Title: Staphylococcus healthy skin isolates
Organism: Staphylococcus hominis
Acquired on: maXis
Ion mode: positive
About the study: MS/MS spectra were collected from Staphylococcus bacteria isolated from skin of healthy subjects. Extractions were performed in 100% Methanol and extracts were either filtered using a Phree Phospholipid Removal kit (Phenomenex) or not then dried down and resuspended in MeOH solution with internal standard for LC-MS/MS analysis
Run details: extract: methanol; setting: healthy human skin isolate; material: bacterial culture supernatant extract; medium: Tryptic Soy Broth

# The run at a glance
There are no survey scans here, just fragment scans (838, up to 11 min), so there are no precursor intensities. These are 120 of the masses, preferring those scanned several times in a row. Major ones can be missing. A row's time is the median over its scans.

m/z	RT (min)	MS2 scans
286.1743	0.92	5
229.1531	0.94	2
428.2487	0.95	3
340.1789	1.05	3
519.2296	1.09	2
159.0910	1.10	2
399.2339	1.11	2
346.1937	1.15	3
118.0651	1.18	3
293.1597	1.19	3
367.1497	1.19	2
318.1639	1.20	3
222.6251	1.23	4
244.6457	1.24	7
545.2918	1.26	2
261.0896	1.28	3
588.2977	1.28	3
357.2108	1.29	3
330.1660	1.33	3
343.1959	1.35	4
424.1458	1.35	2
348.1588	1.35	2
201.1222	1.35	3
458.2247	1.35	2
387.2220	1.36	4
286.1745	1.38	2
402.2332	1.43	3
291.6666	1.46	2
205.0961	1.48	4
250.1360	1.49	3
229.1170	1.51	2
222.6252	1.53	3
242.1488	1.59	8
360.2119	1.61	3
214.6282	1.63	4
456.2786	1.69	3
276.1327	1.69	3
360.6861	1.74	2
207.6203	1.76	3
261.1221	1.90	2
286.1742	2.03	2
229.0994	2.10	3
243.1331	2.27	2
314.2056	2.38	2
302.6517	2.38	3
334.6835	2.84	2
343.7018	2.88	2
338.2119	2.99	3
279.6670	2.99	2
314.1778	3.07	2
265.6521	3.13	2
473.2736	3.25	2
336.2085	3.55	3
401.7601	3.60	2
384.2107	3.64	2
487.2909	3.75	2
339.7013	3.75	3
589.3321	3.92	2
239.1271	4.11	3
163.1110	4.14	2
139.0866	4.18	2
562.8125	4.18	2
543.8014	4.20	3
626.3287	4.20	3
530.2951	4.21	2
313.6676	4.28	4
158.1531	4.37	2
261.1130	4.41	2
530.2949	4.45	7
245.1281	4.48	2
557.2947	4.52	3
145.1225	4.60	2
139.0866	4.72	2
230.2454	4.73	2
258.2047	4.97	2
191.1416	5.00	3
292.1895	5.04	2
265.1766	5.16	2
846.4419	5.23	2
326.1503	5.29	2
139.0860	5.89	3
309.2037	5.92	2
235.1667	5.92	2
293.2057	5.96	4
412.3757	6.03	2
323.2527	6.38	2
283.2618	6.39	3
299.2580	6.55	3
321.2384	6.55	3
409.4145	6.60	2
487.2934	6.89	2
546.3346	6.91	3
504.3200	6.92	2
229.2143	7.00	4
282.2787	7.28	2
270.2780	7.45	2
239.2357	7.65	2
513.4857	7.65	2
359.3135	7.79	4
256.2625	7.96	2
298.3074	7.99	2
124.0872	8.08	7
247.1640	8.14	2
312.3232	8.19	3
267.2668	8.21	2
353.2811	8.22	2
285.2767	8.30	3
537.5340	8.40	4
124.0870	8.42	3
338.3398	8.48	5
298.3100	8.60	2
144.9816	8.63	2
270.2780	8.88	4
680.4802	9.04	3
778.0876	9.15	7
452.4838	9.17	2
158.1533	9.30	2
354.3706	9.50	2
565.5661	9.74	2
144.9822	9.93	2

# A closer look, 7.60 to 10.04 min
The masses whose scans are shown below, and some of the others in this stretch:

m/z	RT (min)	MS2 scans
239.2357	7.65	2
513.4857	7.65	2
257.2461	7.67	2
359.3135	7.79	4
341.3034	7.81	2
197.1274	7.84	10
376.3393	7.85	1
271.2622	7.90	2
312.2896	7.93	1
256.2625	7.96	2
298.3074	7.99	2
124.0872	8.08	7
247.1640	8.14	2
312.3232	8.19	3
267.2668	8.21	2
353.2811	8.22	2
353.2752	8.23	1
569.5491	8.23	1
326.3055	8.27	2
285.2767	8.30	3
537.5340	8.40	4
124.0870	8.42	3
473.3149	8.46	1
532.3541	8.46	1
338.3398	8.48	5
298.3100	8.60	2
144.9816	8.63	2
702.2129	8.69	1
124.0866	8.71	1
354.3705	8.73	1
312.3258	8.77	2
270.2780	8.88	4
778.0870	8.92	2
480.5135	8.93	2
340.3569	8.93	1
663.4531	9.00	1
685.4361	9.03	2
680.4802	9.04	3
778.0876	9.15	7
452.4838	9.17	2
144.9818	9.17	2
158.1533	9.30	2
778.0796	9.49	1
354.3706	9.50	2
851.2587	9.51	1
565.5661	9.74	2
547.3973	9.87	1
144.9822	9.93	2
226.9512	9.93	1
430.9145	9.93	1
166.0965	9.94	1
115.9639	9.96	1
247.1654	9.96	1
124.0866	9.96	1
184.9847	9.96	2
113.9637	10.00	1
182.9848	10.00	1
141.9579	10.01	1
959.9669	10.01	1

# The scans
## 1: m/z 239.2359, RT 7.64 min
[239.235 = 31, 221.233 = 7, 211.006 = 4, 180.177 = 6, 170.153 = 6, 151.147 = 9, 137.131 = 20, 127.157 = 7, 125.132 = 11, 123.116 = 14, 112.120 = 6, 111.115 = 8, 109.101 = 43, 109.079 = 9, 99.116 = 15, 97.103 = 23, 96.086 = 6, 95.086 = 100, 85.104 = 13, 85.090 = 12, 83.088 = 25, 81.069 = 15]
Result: Likely formula C16H30O ([M+H]+, ion C16H31O+).
Peaks: 81.069 C6H9+ (C10H22O lost); 95.086 C7H11+ (C9H20O lost); 97.103 C7H13+ (C9H18O lost); 99.116 C7H15+ (C9H16O lost); 109.101 C8H13+ (C8H18O lost); 123.116 C9H15+ (C7H16O lost); 125.132 C9H17+ (C7H14O lost); 137.131 C10H17+ (C6H14O lost); 151.147 C11H19+ (C5H12O lost); 239.235 C16H31O+ precursor

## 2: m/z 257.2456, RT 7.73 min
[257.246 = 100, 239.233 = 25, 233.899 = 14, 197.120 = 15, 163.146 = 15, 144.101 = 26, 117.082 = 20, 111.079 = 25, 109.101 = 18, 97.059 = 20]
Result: Best ion formula, uncertain: C16H33O2+. A better scan would help confirm this.

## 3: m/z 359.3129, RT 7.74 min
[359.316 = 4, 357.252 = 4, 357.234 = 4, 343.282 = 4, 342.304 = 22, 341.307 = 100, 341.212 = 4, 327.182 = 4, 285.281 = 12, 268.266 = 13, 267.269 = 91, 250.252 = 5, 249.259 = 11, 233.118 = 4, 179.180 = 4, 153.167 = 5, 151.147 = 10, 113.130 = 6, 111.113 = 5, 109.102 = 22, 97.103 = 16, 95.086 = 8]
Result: Likely the lipid MG 18:0 (C21H42O4, [M+H]+).
Peaks: 95.086 C7H11+; 109.102 C8H13+; 151.147 C11H19+; 249.259 C18H33+; 267.269 C18H35O+ (C3H8O3 lost); 285.281 C18H37O2+ (C3H6O2 lost); 341.307 C21H41O3+ (H2O lost); 343.282 C20H39O4+ (CH4 lost); 359.316 C21H43O4+ precursor

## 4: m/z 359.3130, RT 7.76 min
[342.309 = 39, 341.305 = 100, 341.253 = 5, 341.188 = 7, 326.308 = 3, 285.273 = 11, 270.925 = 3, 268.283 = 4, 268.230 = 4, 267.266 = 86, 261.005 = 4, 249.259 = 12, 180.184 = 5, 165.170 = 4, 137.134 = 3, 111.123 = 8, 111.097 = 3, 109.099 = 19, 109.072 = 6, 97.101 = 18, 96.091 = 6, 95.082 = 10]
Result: Likely the lipid MG 18:0 (C21H42O4, [M+H]+).
Peaks: 97.101 C7H13+; 249.259 C18H33+; 267.266 C18H35O+ (C3H8O3 lost); 341.305 C21H41O3+ (H2O lost)

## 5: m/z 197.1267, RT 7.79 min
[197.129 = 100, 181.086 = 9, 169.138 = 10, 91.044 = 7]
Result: Best ion formula, uncertain: C10H17N2O2+. A better scan would help confirm this.

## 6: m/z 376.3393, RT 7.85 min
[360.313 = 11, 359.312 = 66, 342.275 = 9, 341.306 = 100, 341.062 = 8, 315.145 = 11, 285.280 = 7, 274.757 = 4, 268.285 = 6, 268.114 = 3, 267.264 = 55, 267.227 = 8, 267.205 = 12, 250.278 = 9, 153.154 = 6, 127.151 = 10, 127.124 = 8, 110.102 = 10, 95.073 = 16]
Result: Comes out with scan 3, and the two masses fit one molecule, C21H42O4, as [M+H]+ there and [M+NH4]+ here. A weak lead: MG 18:0, C21H42O4, [M+NH4]+. A better scan would help confirm this.
Peaks: 285.280 C18H37O2+ (C3H9NO2 lost); 341.306 C21H41O3+ (H2O + NH3 lost); 359.312 C21H43O4+ (NH3 lost)

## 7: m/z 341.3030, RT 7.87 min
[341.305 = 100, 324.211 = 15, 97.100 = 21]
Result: Best ion formula, uncertain: C21H41O3+. A better scan would help confirm this.
Peaks: 97.100 C7H13+; 341.305 C21H41O3+ precursor

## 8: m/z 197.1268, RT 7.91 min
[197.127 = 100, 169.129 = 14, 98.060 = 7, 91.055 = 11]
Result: Likely formula C10H16N2O2 ([M+H]+, ion C10H17N2O2+). A better scan would help confirm this.
Peaks: 91.055 C7H7+ (C3H10N2O2 lost); 98.060 C5H8NO+ (C5H9NO lost); 197.127 C10H17N2O2+ precursor

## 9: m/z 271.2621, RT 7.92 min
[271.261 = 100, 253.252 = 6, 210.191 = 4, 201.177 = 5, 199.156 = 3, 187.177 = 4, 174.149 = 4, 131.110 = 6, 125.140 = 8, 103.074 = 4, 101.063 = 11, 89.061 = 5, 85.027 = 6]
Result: Best ion formula, uncertain: C17H35O2+. A better scan would help confirm this.

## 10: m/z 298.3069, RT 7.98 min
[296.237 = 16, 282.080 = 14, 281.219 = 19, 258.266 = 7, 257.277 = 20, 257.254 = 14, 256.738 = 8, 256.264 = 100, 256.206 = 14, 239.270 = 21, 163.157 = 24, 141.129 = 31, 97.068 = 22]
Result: Likely formula C19H39NO ([M+H]+, ion C19H40NO+). A better scan would help confirm this.
Peaks: 141.129 C9H17O+ (C10H23N lost); 239.270 C17H35+ (C2H5NO lost); 256.264 C16H34NO+ (C3H6 lost)

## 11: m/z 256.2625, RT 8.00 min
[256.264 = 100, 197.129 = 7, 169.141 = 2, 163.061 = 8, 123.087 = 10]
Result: Best ion formula, uncertain: C16H34NO+.

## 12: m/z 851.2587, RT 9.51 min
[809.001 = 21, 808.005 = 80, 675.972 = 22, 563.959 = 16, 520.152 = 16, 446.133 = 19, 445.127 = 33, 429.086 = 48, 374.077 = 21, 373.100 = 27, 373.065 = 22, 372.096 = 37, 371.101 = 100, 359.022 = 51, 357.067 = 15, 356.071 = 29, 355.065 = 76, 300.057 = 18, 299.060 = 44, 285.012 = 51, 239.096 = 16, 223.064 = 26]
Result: Reads as siloxane background ion. A better scan would help confirm this.

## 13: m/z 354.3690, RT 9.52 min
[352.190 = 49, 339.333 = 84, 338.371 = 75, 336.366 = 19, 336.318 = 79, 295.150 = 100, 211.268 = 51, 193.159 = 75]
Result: Best ion formula, uncertain: C23H48NO+. A better scan would help confirm this.

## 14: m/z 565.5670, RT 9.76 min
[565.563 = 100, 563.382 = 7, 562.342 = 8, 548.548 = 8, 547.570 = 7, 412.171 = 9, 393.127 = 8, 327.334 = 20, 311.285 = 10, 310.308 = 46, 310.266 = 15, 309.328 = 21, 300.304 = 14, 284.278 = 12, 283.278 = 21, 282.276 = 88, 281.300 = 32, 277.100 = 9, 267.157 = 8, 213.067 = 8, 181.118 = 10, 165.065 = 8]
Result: Tentatively N-[2-(hexadecanoylamino)ethyl]octadecanamide, CCCCCCCCCCCCCCCCCC(=O)NCCNC(=O)CCCCCCCCCCCCCCC or a related isomer (C36H72N2O2, [M+H]+). A better scan would help confirm this.
Peaks: 282.276 C18H36NO+; 309.328 C20H41N2+; 310.308 C20H40NO+; 327.334 C20H43N2O+; 565.563 C36H73N2O2+ precursor

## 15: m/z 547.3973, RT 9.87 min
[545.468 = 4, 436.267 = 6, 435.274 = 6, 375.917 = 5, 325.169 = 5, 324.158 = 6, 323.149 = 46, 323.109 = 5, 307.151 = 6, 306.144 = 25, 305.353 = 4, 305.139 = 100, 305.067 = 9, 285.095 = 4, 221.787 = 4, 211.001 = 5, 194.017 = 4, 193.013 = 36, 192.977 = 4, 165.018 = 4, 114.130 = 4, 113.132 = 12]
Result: Likely formula C33H54O6 ([M+H]+, ion C33H55O6+). Likely class: Benzene and substituted derivatives.
Peaks: 113.132 C8H17+; 193.013 C9H5O5+; 305.139 C17H21O5+; 307.151 C17H23O5+; 323.149 C17H23O6+; 435.274 C25H39O6+ (C8H16 lost)

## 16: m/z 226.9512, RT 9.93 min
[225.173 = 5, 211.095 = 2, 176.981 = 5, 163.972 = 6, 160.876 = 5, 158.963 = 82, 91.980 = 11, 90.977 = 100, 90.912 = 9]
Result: Reads as salt cluster ion.

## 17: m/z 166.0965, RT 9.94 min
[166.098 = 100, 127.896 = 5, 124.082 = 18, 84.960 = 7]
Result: The ion is C8H12N3O+. A better scan would help confirm this.

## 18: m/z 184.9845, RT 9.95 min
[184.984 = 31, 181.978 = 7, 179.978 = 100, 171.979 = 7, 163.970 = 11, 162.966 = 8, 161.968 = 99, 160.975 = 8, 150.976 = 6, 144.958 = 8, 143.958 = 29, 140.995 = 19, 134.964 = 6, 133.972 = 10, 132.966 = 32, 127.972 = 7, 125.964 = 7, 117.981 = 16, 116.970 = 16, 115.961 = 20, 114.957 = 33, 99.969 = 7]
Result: Reads as inorganic or metal-containing ion.

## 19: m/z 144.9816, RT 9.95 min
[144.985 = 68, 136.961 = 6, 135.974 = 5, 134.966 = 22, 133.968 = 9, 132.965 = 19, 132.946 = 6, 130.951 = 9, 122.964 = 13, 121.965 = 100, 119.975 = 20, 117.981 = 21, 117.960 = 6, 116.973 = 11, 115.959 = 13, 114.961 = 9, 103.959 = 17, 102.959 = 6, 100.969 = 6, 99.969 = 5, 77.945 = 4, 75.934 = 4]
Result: Best ion formula, uncertain: C5H2N2NaS+. A better scan would help confirm this. Much of the strong signal is not assigned to this ion.

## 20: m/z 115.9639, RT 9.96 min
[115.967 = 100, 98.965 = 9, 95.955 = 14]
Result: Reads as inorganic or metal-containing ion. A better scan would help confirm this.

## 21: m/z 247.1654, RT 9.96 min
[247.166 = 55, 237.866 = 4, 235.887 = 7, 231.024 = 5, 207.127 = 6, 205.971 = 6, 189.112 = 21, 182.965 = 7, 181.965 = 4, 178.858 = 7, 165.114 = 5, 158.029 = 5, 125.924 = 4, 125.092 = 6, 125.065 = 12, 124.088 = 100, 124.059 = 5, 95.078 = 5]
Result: The ion is C12H19N6+. A better scan would help confirm this.
Peaks: 124.088 C6H10N3+ (C6H9N3 lost); 165.114 C8H13N4+ (C4H6N2 lost); 189.112 C10H13N4+ (C2H6N2 lost); 247.166 C12H19N6+ precursor

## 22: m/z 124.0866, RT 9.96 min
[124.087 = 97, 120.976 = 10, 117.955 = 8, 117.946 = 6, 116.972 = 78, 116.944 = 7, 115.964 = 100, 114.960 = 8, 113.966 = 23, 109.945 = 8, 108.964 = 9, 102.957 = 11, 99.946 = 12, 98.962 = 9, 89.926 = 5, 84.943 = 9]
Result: Best ion formula, uncertain: C6H10N3+. Much of the strong signal is not assigned to this ion.

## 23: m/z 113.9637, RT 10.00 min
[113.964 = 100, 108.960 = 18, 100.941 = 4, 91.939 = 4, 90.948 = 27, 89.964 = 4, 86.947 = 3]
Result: Probably not a sample metabolite as such: iron adduct ion, FeC2H4NO+.

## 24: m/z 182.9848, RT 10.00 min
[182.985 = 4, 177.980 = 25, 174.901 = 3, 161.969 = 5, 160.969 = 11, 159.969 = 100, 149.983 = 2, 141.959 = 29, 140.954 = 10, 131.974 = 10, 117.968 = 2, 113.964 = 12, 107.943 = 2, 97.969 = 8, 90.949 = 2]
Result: Reads as inorganic or metal-containing ion.

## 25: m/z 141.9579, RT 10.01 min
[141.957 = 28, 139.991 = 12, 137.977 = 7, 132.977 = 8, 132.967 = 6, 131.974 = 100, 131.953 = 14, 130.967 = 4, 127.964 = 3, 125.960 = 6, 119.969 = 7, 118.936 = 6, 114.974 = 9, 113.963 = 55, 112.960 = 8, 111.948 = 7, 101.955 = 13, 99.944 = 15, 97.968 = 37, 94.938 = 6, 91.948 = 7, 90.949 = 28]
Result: Reads as inorganic or metal-containing ion. A better scan would help confirm this.

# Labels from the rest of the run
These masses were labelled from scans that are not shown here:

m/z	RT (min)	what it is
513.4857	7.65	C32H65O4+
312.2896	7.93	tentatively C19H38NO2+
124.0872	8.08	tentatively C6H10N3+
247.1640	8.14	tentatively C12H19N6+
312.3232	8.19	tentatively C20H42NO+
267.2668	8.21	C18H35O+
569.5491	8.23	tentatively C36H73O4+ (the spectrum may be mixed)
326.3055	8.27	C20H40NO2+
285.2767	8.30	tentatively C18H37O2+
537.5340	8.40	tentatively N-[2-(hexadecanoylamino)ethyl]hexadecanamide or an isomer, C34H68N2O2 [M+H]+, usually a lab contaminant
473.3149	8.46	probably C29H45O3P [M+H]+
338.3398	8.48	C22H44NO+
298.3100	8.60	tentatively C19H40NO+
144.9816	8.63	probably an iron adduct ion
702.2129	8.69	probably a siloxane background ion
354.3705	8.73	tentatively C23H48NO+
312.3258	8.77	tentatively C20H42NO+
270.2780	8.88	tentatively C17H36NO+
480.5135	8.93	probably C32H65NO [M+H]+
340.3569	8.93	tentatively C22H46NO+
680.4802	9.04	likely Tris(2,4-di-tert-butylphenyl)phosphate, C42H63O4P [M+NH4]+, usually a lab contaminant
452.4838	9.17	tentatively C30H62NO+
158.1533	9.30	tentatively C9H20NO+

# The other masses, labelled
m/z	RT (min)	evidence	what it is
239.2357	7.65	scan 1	probably C16H30O [M+H]+
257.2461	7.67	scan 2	tentatively C16H33O2+
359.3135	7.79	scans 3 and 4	likely MG 18:0, C21H42O4 [M+H]+
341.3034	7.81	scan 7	tentatively C21H41O3+
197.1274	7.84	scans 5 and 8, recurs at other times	probably C10H16N2O2 [M+H]+ (perhaps background, or a peak's tail)
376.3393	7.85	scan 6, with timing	probably [M+NH4]+ of the molecule that gives 359.3135 (likely MG 18:0)
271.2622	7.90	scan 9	tentatively C17H35O2+
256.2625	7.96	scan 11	tentatively C16H34NO+
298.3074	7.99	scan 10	probably C19H39NO [M+H]+
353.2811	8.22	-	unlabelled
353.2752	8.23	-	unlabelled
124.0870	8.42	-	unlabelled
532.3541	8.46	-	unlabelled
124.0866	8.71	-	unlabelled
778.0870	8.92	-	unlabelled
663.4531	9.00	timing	probably [M+H]+ of the molecule that gives 680.4802 (likely Tris(2,4-di-tert-butylphenyl)phosphate), usually a lab contaminant
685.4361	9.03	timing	probably [M+Na]+ of the molecule that gives 680.4802 (likely Tris(2,4-di-tert-butylphenyl)phosphate), usually a lab contaminant
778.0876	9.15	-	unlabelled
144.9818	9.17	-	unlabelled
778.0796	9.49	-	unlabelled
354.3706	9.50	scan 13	tentatively C23H48NO+
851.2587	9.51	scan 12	probably a siloxane background ion
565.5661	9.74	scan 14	tentatively N-[2-(hexadecanoylamino)ethyl]octadecanamide or an isomer, C36H72N2O2 [M+H]+, usually a lab contaminant
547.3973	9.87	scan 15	probably C33H54O6 [M+H]+
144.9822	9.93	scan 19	tentatively C5H2N2NaS+ (the spectrum may be mixed)
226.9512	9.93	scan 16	probably a salt cluster ion
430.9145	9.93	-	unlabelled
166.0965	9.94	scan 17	probably C8H12N3O+
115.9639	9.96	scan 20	probably an inorganic or metal-containing ion
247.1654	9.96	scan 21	probably C12H19N6+
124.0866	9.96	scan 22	tentatively C6H10N3+ (the spectrum may be mixed)
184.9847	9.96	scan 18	probably an inorganic or metal-containing ion
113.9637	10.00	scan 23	probably an iron adduct ion
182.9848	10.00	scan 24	probably an inorganic or metal-containing ion
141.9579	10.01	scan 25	probably an inorganic or metal-containing ion
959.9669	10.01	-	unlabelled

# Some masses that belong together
- At 7.79 min, 2 masses probably come from one molecule, likely MG 18:0 (C21H42O4): 359.3135 [M+H]+ and 376.3393 [M+NH4]+.
- At 9.04 min, 3 masses probably come from one molecule, likely Tris(2,4-di-tert-butylphenyl)phosphate (C42H63O4P), usually a lab contaminant: 680.4802 [M+NH4]+, 663.4531 [M+H]+ and 685.4361 [M+Na]+.